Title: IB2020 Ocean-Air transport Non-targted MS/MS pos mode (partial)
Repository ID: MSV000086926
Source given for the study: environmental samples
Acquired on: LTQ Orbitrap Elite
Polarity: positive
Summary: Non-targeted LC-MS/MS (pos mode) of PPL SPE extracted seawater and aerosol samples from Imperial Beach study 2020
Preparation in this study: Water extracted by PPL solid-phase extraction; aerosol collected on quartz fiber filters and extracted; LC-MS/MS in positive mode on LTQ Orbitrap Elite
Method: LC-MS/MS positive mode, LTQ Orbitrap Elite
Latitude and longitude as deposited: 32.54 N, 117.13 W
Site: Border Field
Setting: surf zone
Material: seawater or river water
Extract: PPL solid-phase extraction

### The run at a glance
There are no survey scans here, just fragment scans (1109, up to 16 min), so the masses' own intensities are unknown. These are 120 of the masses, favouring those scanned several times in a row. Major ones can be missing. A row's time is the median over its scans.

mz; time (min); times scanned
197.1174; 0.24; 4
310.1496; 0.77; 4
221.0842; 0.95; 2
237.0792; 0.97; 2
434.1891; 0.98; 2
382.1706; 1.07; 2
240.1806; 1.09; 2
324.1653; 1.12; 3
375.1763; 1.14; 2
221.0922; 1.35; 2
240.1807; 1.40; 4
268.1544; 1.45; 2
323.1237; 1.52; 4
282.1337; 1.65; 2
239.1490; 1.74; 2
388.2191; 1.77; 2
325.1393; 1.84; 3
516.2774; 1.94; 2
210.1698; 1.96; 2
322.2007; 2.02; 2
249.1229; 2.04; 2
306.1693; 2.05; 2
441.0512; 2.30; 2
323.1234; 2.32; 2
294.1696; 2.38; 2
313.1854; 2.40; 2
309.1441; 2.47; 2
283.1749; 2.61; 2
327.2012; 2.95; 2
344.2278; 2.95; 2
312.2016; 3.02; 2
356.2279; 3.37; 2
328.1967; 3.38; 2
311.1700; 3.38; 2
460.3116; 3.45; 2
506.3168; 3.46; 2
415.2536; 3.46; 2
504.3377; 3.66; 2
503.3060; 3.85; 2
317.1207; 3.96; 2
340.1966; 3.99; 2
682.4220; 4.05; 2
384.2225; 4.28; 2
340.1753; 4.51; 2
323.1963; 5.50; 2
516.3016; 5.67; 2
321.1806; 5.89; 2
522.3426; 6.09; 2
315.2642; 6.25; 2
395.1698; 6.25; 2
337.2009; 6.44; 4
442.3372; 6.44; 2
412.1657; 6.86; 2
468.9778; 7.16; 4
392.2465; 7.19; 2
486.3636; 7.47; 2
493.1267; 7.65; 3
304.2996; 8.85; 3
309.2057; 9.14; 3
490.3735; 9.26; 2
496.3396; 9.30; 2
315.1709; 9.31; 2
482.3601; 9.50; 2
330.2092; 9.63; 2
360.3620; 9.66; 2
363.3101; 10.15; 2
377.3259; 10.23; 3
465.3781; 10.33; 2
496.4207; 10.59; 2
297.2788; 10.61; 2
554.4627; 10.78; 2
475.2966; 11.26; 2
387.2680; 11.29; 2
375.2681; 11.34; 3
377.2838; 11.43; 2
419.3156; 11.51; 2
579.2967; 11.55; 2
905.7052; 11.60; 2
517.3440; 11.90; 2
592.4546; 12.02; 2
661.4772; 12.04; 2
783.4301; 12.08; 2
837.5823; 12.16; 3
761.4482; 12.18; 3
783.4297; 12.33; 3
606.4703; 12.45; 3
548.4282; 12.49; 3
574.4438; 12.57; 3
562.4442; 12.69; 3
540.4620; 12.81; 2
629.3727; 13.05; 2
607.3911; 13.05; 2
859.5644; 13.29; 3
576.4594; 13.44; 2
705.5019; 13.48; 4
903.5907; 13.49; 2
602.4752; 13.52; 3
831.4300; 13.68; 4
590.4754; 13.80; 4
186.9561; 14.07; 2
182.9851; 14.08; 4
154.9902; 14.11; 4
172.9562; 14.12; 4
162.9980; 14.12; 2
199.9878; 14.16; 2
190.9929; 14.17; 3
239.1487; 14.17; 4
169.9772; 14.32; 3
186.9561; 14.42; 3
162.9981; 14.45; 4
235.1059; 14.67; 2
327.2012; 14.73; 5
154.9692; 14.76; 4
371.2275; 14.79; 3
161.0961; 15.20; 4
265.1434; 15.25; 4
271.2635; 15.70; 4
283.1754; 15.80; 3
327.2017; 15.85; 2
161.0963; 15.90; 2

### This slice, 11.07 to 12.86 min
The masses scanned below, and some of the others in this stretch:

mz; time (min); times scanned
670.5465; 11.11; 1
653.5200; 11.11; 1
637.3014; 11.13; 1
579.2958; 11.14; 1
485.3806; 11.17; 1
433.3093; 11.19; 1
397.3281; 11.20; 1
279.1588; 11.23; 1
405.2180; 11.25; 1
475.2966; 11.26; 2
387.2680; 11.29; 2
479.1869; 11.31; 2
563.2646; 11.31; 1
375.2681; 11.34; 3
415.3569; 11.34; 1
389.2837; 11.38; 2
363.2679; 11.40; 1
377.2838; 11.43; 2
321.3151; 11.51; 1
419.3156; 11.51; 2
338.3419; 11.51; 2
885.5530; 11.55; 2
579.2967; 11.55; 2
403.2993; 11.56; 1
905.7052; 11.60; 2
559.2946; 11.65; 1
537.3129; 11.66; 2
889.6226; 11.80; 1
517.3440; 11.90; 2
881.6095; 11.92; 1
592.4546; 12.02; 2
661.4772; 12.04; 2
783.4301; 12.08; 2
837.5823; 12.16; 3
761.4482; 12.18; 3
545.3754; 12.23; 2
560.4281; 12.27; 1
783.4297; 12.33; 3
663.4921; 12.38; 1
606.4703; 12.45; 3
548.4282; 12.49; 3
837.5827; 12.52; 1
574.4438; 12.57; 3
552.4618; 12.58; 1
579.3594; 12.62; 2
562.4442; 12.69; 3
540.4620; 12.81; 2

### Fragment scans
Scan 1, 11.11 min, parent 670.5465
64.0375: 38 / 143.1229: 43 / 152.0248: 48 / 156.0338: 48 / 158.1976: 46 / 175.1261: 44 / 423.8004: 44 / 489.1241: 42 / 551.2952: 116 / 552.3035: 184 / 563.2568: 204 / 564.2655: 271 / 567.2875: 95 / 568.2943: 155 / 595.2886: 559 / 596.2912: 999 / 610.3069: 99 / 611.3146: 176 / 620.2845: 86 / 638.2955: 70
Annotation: Ion formula C35H76NO10+; adduct and structure open. A better scan would help confirm this. Some main peaks are unassigned, so the spectrum may be mixed.

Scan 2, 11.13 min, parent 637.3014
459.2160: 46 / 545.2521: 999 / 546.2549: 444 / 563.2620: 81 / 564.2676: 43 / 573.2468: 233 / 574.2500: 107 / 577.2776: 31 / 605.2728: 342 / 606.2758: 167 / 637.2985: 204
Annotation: Ion C37H41N4O6+, likely [M+H]+ of C37H40N4O6; structure open.
Peak formulas, by exact mass:
- 545.2521 = C34H33N4O3+
- 563.2620 = C34H35N4O4+
- 573.2468 = C35H33N4O4+
- 605.2728 = C36H37N4O5+
- 637.2985 = precursor
Structure candidates for C37H40N4O6 [M+H]+, most likely first:
- C=Cc1c(C)c2cc3[nH]c(cc4nc(c(CC(=O)OC)c5nc(cc1[nH]2)C(C)=C5C(=O)OC)C(CCC(=O)OC)C4C)c(C)c3C=C: 33%
- C=Cc1cc2cc3[nH]c(cc4nc(cc5nc(cc1[nH]2)C(C)=C5CCC(=O)OC)C(CCC(=O)OC)=C4C)c(C)c3CCC(=O)OC: 3%
- something else: 64%

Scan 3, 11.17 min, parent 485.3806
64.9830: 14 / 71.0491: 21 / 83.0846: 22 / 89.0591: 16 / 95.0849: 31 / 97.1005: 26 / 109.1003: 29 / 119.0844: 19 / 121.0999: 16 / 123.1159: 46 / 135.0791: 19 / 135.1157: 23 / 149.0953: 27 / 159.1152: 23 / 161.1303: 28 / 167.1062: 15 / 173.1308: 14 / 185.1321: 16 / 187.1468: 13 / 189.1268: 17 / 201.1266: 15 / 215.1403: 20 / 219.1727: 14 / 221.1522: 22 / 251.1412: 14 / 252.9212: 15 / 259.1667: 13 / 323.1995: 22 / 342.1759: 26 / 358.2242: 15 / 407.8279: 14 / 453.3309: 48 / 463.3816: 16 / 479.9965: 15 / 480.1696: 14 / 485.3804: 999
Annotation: Ion C26H54NaO6+, likely [M+Na]+ of C26H54O6; structure open. This ion alone may not settle the call.
Peak formulas, by exact mass:
- 71.0491 = C4H7O+
- 83.0846 = C6H11+
- 95.0849 = C7H11+
- 97.1005 = C7H13+
- 109.1003 = C8H13+
- 119.0844 = C9H11+
- 121.0999 = C9H13+
- 123.1159 = C9H15+
- 135.0791 = C9H11O+
- 135.1157 = C10H15+
- 149.0953 = C10H13O+
- 159.1152 = C12H15+
- 167.1062 = C10H15O2+
- 173.1308 = C13H17+
- 185.1321 = C14H17+
- 187.1468 = C14H19+
- 189.1268 = C13H17O+
- 219.1727 = C15H23O+
- 221.1522 = C14H21O2+
- 485.3804 = precursor

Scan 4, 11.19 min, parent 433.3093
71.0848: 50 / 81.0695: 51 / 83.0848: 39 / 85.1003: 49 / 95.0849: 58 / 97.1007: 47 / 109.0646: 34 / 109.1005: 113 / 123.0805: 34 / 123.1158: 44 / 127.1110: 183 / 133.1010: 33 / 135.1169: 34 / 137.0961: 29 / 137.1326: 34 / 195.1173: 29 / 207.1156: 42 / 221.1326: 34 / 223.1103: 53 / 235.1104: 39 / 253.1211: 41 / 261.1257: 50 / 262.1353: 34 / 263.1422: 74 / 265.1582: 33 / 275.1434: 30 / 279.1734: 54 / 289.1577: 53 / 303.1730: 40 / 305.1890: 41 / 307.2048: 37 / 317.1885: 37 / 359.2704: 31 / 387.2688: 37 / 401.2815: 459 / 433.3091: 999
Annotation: Tentative composition C30H41O2+.
Peak formulas, by exact mass:
- 71.0848 = C5H11+
- 81.0695 = C6H9+
- 83.0848 = C6H11+
- 85.1003 = C6H13+
- 95.0849 = C7H11+
- 97.1007 = C7H13+
- 109.0646 = C7H9O+
- 109.1005 = C8H13+
- 123.0805 = C8H11O+
- 123.1158 = C9H15+
- 127.1110 = C8H15O+
- 133.1010 = C10H13+
- 135.1169 = C10H15+
- 137.0961 = C9H13O+
- 137.1326 = C10H17+
- 207.1156 = C16H15+
- 223.1103 = C16H15O+
- 235.1104 = C17H15O+
- 253.1211 = C17H17O2+
- 261.1257 = C19H17O+
- 263.1422 = C19H19O+
- 265.1582 = C19H21O+
- 279.1734 = C20H23O+
- 289.1577 = C21H21O+
- 303.1730 = C22H23O+
- 305.1890 = C22H25O+
- 307.2048 = C22H27O+
- 317.1885 = C23H25O+
- 401.2815 = C29H37O+
- 433.3091 = precursor

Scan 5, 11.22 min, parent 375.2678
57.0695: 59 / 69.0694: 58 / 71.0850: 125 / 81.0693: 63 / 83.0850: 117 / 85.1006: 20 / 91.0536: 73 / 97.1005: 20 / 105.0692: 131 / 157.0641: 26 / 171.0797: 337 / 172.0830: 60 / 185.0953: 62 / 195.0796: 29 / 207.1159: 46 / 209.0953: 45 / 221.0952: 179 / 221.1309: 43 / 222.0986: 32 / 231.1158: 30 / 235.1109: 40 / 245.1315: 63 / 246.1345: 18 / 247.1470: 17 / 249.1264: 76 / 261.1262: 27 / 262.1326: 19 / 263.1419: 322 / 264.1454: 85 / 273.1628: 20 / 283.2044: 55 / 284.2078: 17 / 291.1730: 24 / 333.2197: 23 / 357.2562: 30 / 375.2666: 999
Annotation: Tentative composition C27H35O+.
Peak formulas, by exact mass:
- 57.0695 = C4H9+
- 69.0694 = C5H9+
- 71.0850 = C5H11+
- 81.0693 = C6H9+
- 83.0850 = C6H11+
- 85.1006 = C6H13+
- 91.0536 = C7H7+
- 97.1005 = C7H13+
- 105.0692 = C8H9+
- 157.0641 = C11H9O+
- 171.0797 = C12H11O+
- 185.0953 = C13H13O+
- 195.0796 = C14H11O+
- 207.1159 = C16H15+
- 209.0953 = C15H13O+
- 221.0952 = C16H13O+
- 221.1309 = C17H17+
- 231.1158 = C18H15+
- 235.1109 = C17H15O+
- 245.1315 = C19H17+
- 247.1470 = C19H19+
- 249.1264 = C18H17O+
- 261.1262 = C19H17O+
- 263.1419 = C19H19O+
- 273.1628 = C21H21+
- 283.2044 = C20H27O+
- 291.1730 = C21H23O+
- 333.2197 = C24H29O+
- 357.2562 = C27H33+
- 375.2666 = precursor

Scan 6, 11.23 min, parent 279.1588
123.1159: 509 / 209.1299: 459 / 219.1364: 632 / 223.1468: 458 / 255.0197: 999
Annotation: Tentative composition C16H23O4+.

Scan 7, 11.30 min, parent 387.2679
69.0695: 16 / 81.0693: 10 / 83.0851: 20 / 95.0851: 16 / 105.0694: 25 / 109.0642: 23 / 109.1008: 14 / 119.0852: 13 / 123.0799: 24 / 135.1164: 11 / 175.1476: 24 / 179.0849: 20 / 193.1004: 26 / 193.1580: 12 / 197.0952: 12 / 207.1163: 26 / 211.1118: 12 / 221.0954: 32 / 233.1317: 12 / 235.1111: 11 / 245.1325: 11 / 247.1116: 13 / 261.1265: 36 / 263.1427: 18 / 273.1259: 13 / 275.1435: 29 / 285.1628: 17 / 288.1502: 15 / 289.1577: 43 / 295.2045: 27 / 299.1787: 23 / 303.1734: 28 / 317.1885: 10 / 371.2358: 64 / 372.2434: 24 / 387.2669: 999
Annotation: Formula only (level 4): ion C28H35O+; adduct uncertain.
Peak formulas, by exact mass:
- 69.0695 = C5H9+
- 81.0693 = C6H9+
- 83.0851 = C6H11+
- 95.0851 = C7H11+
- 105.0694 = C8H9+
- 109.0642 = C7H9O+
- 109.1008 = C8H13+
- 119.0852 = C9H11+
- 123.0799 = C8H11O+
- 135.1164 = C10H15+
- 175.1476 = C13H19+
- 179.0849 = C14H11+
- 193.1004 = C15H13+
- 193.1580 = C13H21O+
- 197.0952 = C14H13O+
- 207.1163 = C16H15+
- 211.1118 = C15H15O+
- 221.0954 = C16H13O+
- 233.1317 = C18H17+
- 235.1111 = C17H15O+
- 247.1116 = C18H15O+
- 261.1265 = C19H17O+
- 263.1427 = C19H19O+
- 273.1259 = C20H17O+
- 285.1628 = C22H21+
- 288.1502 = C21H20O+•
- 289.1577 = C21H21O+
- 295.2045 = C21H27O+
- 299.1787 = C23H23+
- 303.1734 = C22H23O+
- 317.1885 = C23H25O+
- 371.2358 = C27H31O+
- 372.2434 = C27H32O+•
- 387.2669 = precursor

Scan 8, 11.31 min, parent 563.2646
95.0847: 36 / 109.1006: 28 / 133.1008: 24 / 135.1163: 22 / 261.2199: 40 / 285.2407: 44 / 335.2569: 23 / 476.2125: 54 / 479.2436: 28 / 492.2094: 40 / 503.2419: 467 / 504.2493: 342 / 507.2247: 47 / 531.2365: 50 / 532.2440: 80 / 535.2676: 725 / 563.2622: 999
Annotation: Tentative composition C34H35N4O4+. A better scan would help confirm this.
Peak formulas, by exact mass:
- 95.0847 = C7H11+
- 503.2419 = C32H31N4O2+
- 504.2493 = C32H32N4O2+•
- 507.2247 = C32H31N2O4+
- 531.2365 = C33H31N4O3+
- 532.2440 = C33H32N4O3+•
- 535.2676 = C33H35N4O3+
- 563.2622 = precursor
Structure candidates for C34H34N4O4 [M+H]+, most likely first:
- C=CC1=C(C)c2cc3[nH]c(cc4nc(cc5[nH]c(cc1n2)c(C)c5CCC(=O)O)C(CCOC=O)=C4C)c(C)c3C=C: 15%
- something else: 85%

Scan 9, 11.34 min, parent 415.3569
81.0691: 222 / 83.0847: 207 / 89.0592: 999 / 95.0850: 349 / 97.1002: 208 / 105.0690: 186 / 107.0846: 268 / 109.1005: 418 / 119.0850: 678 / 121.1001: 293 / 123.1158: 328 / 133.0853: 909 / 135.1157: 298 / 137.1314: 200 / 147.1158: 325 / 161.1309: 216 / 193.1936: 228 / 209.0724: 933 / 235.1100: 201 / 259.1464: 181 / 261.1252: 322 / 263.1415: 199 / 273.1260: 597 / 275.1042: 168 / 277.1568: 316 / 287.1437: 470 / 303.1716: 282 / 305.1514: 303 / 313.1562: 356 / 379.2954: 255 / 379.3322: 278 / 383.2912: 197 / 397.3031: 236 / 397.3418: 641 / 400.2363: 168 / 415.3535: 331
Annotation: Ion C28H47O2+, likely [M+H]+ of C28H46O2; structure open.

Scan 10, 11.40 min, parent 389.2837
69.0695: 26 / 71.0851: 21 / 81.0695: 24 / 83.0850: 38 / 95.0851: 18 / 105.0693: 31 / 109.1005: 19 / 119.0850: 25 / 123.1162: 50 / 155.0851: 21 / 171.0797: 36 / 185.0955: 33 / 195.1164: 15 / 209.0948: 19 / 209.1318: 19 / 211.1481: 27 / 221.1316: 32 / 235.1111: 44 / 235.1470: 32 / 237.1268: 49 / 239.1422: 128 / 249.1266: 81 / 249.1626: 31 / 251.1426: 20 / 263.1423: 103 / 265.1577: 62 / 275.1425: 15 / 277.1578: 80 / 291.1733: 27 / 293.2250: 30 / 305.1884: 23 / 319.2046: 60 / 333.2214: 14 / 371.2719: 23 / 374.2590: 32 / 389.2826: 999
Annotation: Tentative composition C28H37O+.
Peak formulas, by exact mass:
- 69.0695 = C5H9+
- 71.0851 = C5H11+
- 81.0695 = C6H9+
- 83.0850 = C6H11+
- 95.0851 = C7H11+
- 105.0693 = C8H9+
- 109.1005 = C8H13+
- 119.0850 = C9H11+
- 123.1162 = C9H15+
- 155.0851 = C12H11+
- 171.0797 = C12H11O+
- 185.0955 = C13H13O+
- 195.1164 = C15H15+
- 209.0948 = C15H13O+
- 209.1318 = C16H17+
- 211.1481 = C16H19+
- 221.1316 = C17H17+
- 235.1111 = C17H15O+
- 235.1470 = C18H19+
- 237.1268 = C17H17O+
- 239.1422 = C17H19O+
- 249.1266 = C18H17O+
- 249.1626 = C19H21+
- 251.1426 = C18H19O+
- 263.1423 = C19H19O+
- 265.1577 = C19H21O+
- 275.1425 = C20H19O+
- 277.1578 = C20H21O+
- 291.1733 = C21H23O+
- 293.2250 = C22H29+
- 305.1884 = C22H25O+
- 319.2046 = C23H27O+
- 371.2719 = C28H35+
- 374.2590 = C27H34O+•
- 389.2826 = precursor

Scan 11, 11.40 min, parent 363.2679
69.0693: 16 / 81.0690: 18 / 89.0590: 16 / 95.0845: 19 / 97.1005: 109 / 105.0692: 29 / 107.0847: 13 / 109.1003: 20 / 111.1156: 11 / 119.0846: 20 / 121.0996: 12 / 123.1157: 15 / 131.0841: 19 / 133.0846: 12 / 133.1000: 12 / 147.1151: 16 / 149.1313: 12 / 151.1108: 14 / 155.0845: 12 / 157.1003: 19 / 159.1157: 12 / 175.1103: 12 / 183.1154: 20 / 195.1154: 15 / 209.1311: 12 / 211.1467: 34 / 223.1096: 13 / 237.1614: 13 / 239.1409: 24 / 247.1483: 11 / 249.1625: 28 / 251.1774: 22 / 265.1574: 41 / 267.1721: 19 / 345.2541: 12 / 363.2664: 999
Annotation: Tentative composition C26H35O+.
Peak formulas, by exact mass:
- 69.0693 = C5H9+
- 81.0690 = C6H9+
- 95.0845 = C7H11+
- 97.1005 = C7H13+
- 105.0692 = C8H9+
- 107.0847 = C8H11+
- 109.1003 = C8H13+
- 111.1156 = C8H15+
- 119.0846 = C9H11+
- 123.1157 = C9H15+
- 131.0841 = C10H11+
- 133.1000 = C10H13+
- 149.1313 = C11H17+
- 151.1108 = C10H15O+
- 155.0845 = C12H11+
- 157.1003 = C12H13+
- 159.1157 = C12H15+
- 175.1103 = C12H15O+
- 183.1154 = C14H15+
- 195.1154 = C15H15+
- 209.1311 = C16H17+
- 211.1467 = C16H19+
- 249.1625 = C19H21+
- 265.1574 = C19H21O+
- 363.2664 = precursor

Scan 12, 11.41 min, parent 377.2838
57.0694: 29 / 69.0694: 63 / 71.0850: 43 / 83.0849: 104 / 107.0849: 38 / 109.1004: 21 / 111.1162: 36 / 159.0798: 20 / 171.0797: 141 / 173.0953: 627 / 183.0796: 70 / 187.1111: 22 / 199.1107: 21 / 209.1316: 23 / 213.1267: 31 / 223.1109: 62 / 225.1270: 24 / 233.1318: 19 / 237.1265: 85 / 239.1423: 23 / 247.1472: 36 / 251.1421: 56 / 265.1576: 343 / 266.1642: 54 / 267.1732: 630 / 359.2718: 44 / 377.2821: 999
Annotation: Ion formula C27H37O+; adduct and structure open.
Peak formulas, by exact mass:
- 57.0694 = C4H9+
- 69.0694 = C5H9+
- 71.0850 = C5H11+
- 83.0849 = C6H11+
- 107.0849 = C8H11+
- 111.1162 = C8H15+
- 171.0797 = C12H11O+
- 173.0953 = C12H13O+
- 183.0796 = C13H11O+
- 213.1267 = C15H17O+
- 223.1109 = C16H15O+
- 237.1265 = C17H17O+
- 247.1472 = C19H19+
- 251.1421 = C18H19O+
- 265.1576 = C19H21O+
- 267.1732 = C19H23O+
- 359.2718 = C27H35+
- 377.2821 = precursor

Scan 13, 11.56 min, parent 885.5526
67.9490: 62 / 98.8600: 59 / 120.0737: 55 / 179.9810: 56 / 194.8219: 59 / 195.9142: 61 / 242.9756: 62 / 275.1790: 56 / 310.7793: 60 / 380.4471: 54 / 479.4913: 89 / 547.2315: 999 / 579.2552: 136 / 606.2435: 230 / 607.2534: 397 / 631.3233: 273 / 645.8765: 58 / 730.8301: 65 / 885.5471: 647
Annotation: [M+H]+ of C55H72N4O6; a weak lead is Pheophytin-b, C=Cc1c(C)c2cc3nc(c4c5[nH]c(cc6nc(cc1[nH]2)C(C=O)=C6CC)c(C)c5C(=O)C4C(=O)OC)C(CCC(=O)OCC=C(C)CCCC(C)CCCC(C)CCCC(C)C)C3C or something close to it. Class: Tetrapyrroles and derivatives.
Peak formulas, by exact mass:
- 275.1790 = C21H23+
- 547.2315 = C33H31N4O4+
- 606.2435 = C35H34N4O6+•
- 607.2534 = C35H35N4O6+
- 631.3233 = C39H43N4O4+
- 885.5471 = precursor

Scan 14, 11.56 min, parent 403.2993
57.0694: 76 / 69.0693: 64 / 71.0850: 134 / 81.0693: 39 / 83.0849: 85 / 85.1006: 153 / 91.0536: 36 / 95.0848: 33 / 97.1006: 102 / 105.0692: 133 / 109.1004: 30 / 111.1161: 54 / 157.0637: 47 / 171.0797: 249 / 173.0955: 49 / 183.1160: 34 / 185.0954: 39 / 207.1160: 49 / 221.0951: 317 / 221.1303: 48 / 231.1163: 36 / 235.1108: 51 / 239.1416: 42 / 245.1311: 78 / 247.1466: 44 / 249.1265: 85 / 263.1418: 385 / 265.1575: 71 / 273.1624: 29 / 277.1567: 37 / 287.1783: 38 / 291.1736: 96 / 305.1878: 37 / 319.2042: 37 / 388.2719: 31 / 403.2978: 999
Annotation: Formula candidates: C29H39O+, score 0.88. If C29H39O+: fragment formulas: 319.2042 C23H27O+, 305.1878 C22H25O+, 291.1736 C21H23O+, 287.1783 C22H23+, 277.1567 C20H21O+, 273.1624 C21H21+, 265.1575 C19H21O+, 263.1418 C19H19O+, 249.1265 C18H17O+, 247.1466 C19H19+, 245.1311 C19H17+, 239.1416 C17H19O+, 235.1108 C17H15O+, 231.1163 C18H15+, 221.0951 C16H13O+, 207.1160 C16H15+, 185.0954 C13H13O+, 183.1160 C14H15+, 173.0955 C12H13O+, 171.0797 C12H11O+, 157.0637 C11H9O+, 111.1161 C8H15+, 109.1004 C8H13+, 105.0692 C8H9+, 97.1006 C7H13+, 95.0848 C7H11+, 91.0536 C7H7+, 85.1006 C6H13+, 83.0849 C6H11+, 81.0693 C6H9+, 71.0850 C5H11+, 69.0693 C5H9+, 57.0694 C4H9+.

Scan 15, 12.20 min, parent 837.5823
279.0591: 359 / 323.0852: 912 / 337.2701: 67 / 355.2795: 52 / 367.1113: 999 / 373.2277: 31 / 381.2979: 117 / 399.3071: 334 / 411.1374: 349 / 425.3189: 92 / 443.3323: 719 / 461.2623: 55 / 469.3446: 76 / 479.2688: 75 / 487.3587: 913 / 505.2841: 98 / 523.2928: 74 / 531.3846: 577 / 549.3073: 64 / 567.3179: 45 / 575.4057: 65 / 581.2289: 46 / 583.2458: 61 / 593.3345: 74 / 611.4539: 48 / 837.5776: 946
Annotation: Tentative composition C42H87NaO12P+.
Peak formulas, by exact mass:
- 279.0591 = C8H17NaO7P+
- 337.2701 = C19H38NaO3+
- 355.2795 = C19H40NaO4+
- 381.2979 = C23H41O4+
- 399.3071 = C21H44NaO5+
- 425.3189 = C32H41+
- 443.3323 = C23H48NaO6+
- 461.2623 = C21H43NaO7P+
- 487.3587 = C25H52NaO7+
- 531.3846 = C27H56NaO8+
- 837.5776 = precursor
Structure candidates for C42H87O12P [M+Na]+, most likely first:
- CCCCCCCCCCCCCOCCOCCOCCOCCOP(=O)(O)OCCOCCOCCOCCOCCCCCCCCCCCCC (in silico): 10%
- CCCCCCCCCCCCCOCCOCCOCCOCCOCCOP(=O)(O)OCCOCCOCCOCCCCCCCCCCCCC (in silico): 3%
- something else: 87%

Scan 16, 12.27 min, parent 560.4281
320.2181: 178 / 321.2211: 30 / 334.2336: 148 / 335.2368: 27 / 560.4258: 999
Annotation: Ion C32H59NNaO5+, likely [M+Na]+ of C32H59NO5; structure open. Class: Carboxylic acids and derivatives.
Peak formulas, by exact mass:
- 320.2181 = C17H31NNaO3+
- 334.2336 = C18H33NNaO3+
- 560.4258 = precursor
Structure candidates for C32H59NO5 [M+Na]+, most likely first:
- 2-[8-[(Z)-tetradec-9-enoyl]oxyhexadecanoylamino]acetic acid, CCCCC=CCCCCCCCC(=O)OC(CCCCCCCC)CCCCCCC(=O)NCC(=O)O: 25%
- CC(C)CCCCCCC=CCCC(=O)OC(CCCCCCCCCCC(C)C)CC(=O)NCC(=O)O (in silico): 5%
- something else: 70%

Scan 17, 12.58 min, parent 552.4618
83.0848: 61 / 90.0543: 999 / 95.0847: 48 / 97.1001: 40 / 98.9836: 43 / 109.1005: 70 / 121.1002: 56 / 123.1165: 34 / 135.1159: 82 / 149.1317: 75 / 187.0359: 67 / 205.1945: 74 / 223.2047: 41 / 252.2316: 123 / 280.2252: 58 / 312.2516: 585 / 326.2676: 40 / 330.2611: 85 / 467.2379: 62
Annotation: Ion C33H62NO5+, likely [M+H]+ of C33H61NO5; structure open. Class: Carboxylic acids and derivatives.
Peak formulas, by exact mass:
- 83.0848 = C6H11+
- 90.0543 = C3H8NO2+
- 95.0847 = C7H11+
- 109.1005 = C8H13+
- 121.1002 = C9H13+
- 135.1159 = C10H15+
- 149.1317 = C11H17+
- 205.1945 = C15H25+
- 223.2047 = C15H27O+
- 252.2316 = C16H30NO+
- 280.2252 = C17H30NO2+
- 312.2516 = C18H34NO3+
- 326.2676 = C19H36NO3+
Structure candidates for C33H61NO5 [M+H]+, most likely first:
- COC(=O)CNC(=O)CC(CCCCCCCCCC(C)C)OC(=O)CCC=CCCCCCCCC(C)C (in silico): 15%
- something else: 85%

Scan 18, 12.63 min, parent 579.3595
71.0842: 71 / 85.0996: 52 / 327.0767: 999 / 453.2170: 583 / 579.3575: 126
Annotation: Ion C36H52O4P+, likely [M+H]+ of C36H51O4P; structure open. Class: Organic phosphoric acids and derivatives.
Peak formulas, by exact mass:
- 327.0767 = C18H16O4P+
- 453.2170 = C27H34O4P+
- 579.3575 = precursor
Structure candidates for C36H51O4P [M+H]+, most likely first:
- bis(4-nonylphenyl) phenyl phosphate, CCCCCCCCCc1ccc(OP(=O)(Oc2ccccc2)Oc2ccc(CCCCCCCCC)cc2)cc1: 5%
- bis(2-nonylphenyl) phenyl phosphate, CCCCCCCCCc1ccccc1OP(=O)(Oc1ccccc1)Oc1ccccc1CCCCCCCCC: 5%
- something else: 90%

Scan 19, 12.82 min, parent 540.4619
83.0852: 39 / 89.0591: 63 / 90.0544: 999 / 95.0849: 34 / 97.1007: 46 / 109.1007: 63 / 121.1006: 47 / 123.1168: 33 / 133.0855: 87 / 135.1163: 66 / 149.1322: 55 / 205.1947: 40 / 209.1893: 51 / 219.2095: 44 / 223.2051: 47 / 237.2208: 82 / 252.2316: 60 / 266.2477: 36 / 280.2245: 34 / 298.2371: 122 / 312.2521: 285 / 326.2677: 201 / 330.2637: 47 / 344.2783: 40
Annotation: Ion formula C32H62NO5+; adduct and structure open. Class: Carboxylic acids and derivatives.
Peak formulas, by exact mass:
- 90.0544 = C3H8NO2+
- 97.1007 = C7H13+
- 109.1007 = C8H13+
- 121.1006 = C9H13+
- 135.1163 = C10H15+
- 149.1322 = C11H17+
- 205.1947 = C15H25+
- 209.1893 = C14H25O+
- 219.2095 = C16H27+
- 223.2051 = C15H27O+
- 237.2208 = C16H29O+
- 252.2316 = C16H30NO+
- 298.2371 = C17H32NO3+
- 312.2521 = C18H34NO3+
- 326.2677 = C19H36NO3+
- 344.2783 = C19H38NO4+

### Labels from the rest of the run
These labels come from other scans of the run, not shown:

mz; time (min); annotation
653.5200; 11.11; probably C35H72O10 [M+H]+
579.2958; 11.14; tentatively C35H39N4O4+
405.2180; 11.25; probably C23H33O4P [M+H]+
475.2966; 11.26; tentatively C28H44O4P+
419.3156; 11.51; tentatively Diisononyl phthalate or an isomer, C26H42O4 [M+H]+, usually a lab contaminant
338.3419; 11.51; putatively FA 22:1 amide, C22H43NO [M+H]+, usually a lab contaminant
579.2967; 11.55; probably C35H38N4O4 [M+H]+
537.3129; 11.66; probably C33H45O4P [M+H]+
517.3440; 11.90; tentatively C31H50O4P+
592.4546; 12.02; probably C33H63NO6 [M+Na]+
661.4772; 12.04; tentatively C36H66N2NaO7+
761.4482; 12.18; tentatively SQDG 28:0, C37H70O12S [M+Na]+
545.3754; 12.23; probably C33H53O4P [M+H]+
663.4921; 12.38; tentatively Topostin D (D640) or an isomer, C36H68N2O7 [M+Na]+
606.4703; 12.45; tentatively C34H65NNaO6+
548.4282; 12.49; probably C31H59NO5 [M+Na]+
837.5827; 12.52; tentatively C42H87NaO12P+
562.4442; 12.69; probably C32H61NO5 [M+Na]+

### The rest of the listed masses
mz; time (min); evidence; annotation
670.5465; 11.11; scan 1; probably C35H76NO10+ (the spectrum may be mixed)
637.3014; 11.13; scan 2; probably C37H40N4O6 [M+H]+
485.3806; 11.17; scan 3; probably C26H54O6 [M+Na]+
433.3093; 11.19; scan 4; tentatively C30H41O2+
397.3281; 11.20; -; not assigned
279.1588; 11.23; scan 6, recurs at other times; tentatively C16H23O4+ (perhaps background, or a peak's tail)
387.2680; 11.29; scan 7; C28H35O+
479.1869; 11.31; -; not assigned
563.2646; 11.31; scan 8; tentatively C34H35N4O4+
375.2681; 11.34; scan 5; tentatively C27H35O+
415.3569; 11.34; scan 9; probably C28H46O2 [M+H]+
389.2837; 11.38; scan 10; tentatively C28H37O+
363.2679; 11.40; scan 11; tentatively C26H35O+
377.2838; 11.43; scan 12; C27H37O+
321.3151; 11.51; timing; probably [M+H-NH3]+ of the molecule that gives 338.3419 (putatively FA 22:1 amide), usually a lab contaminant
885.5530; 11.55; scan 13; tentatively Pheophytin-b or an isomer, C55H72N4O6 [M+H]+
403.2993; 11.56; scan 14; not assigned
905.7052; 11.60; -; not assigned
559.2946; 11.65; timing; probably [M+Na]+ of the molecule that gives 537.3129 (C33H45O4P)
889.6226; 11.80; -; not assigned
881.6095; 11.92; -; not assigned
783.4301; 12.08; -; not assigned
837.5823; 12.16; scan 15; tentatively C42H87NaO12P+
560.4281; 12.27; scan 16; probably C32H59NO5 [M+Na]+
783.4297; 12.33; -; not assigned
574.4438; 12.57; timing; probably [M+Na]+ of the molecule that gives 552.4618 (C33H61NO5)
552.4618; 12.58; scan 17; probably C33H61NO5 [M+H]+
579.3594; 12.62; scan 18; probably C36H51O4P [M+H]+
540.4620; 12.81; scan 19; C32H62NO5+

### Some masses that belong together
- At 11.51 min, 2 masses probably come from one molecule, putatively FA 22:1 amide (C22H43NO), usually a lab contaminant: 338.3419 [M+H]+ and 321.3151 [M+H-NH3]+.
- At 11.66 min, 2 masses probably come from one molecule, C33H45O4P: 537.3129 [M+H]+ and 559.2946 [M+Na]+.
- At 12.58 min, 2 masses probably come from one molecule, C33H61NO5: 552.4618 [M+H]+ and 574.4438 [M+Na]+.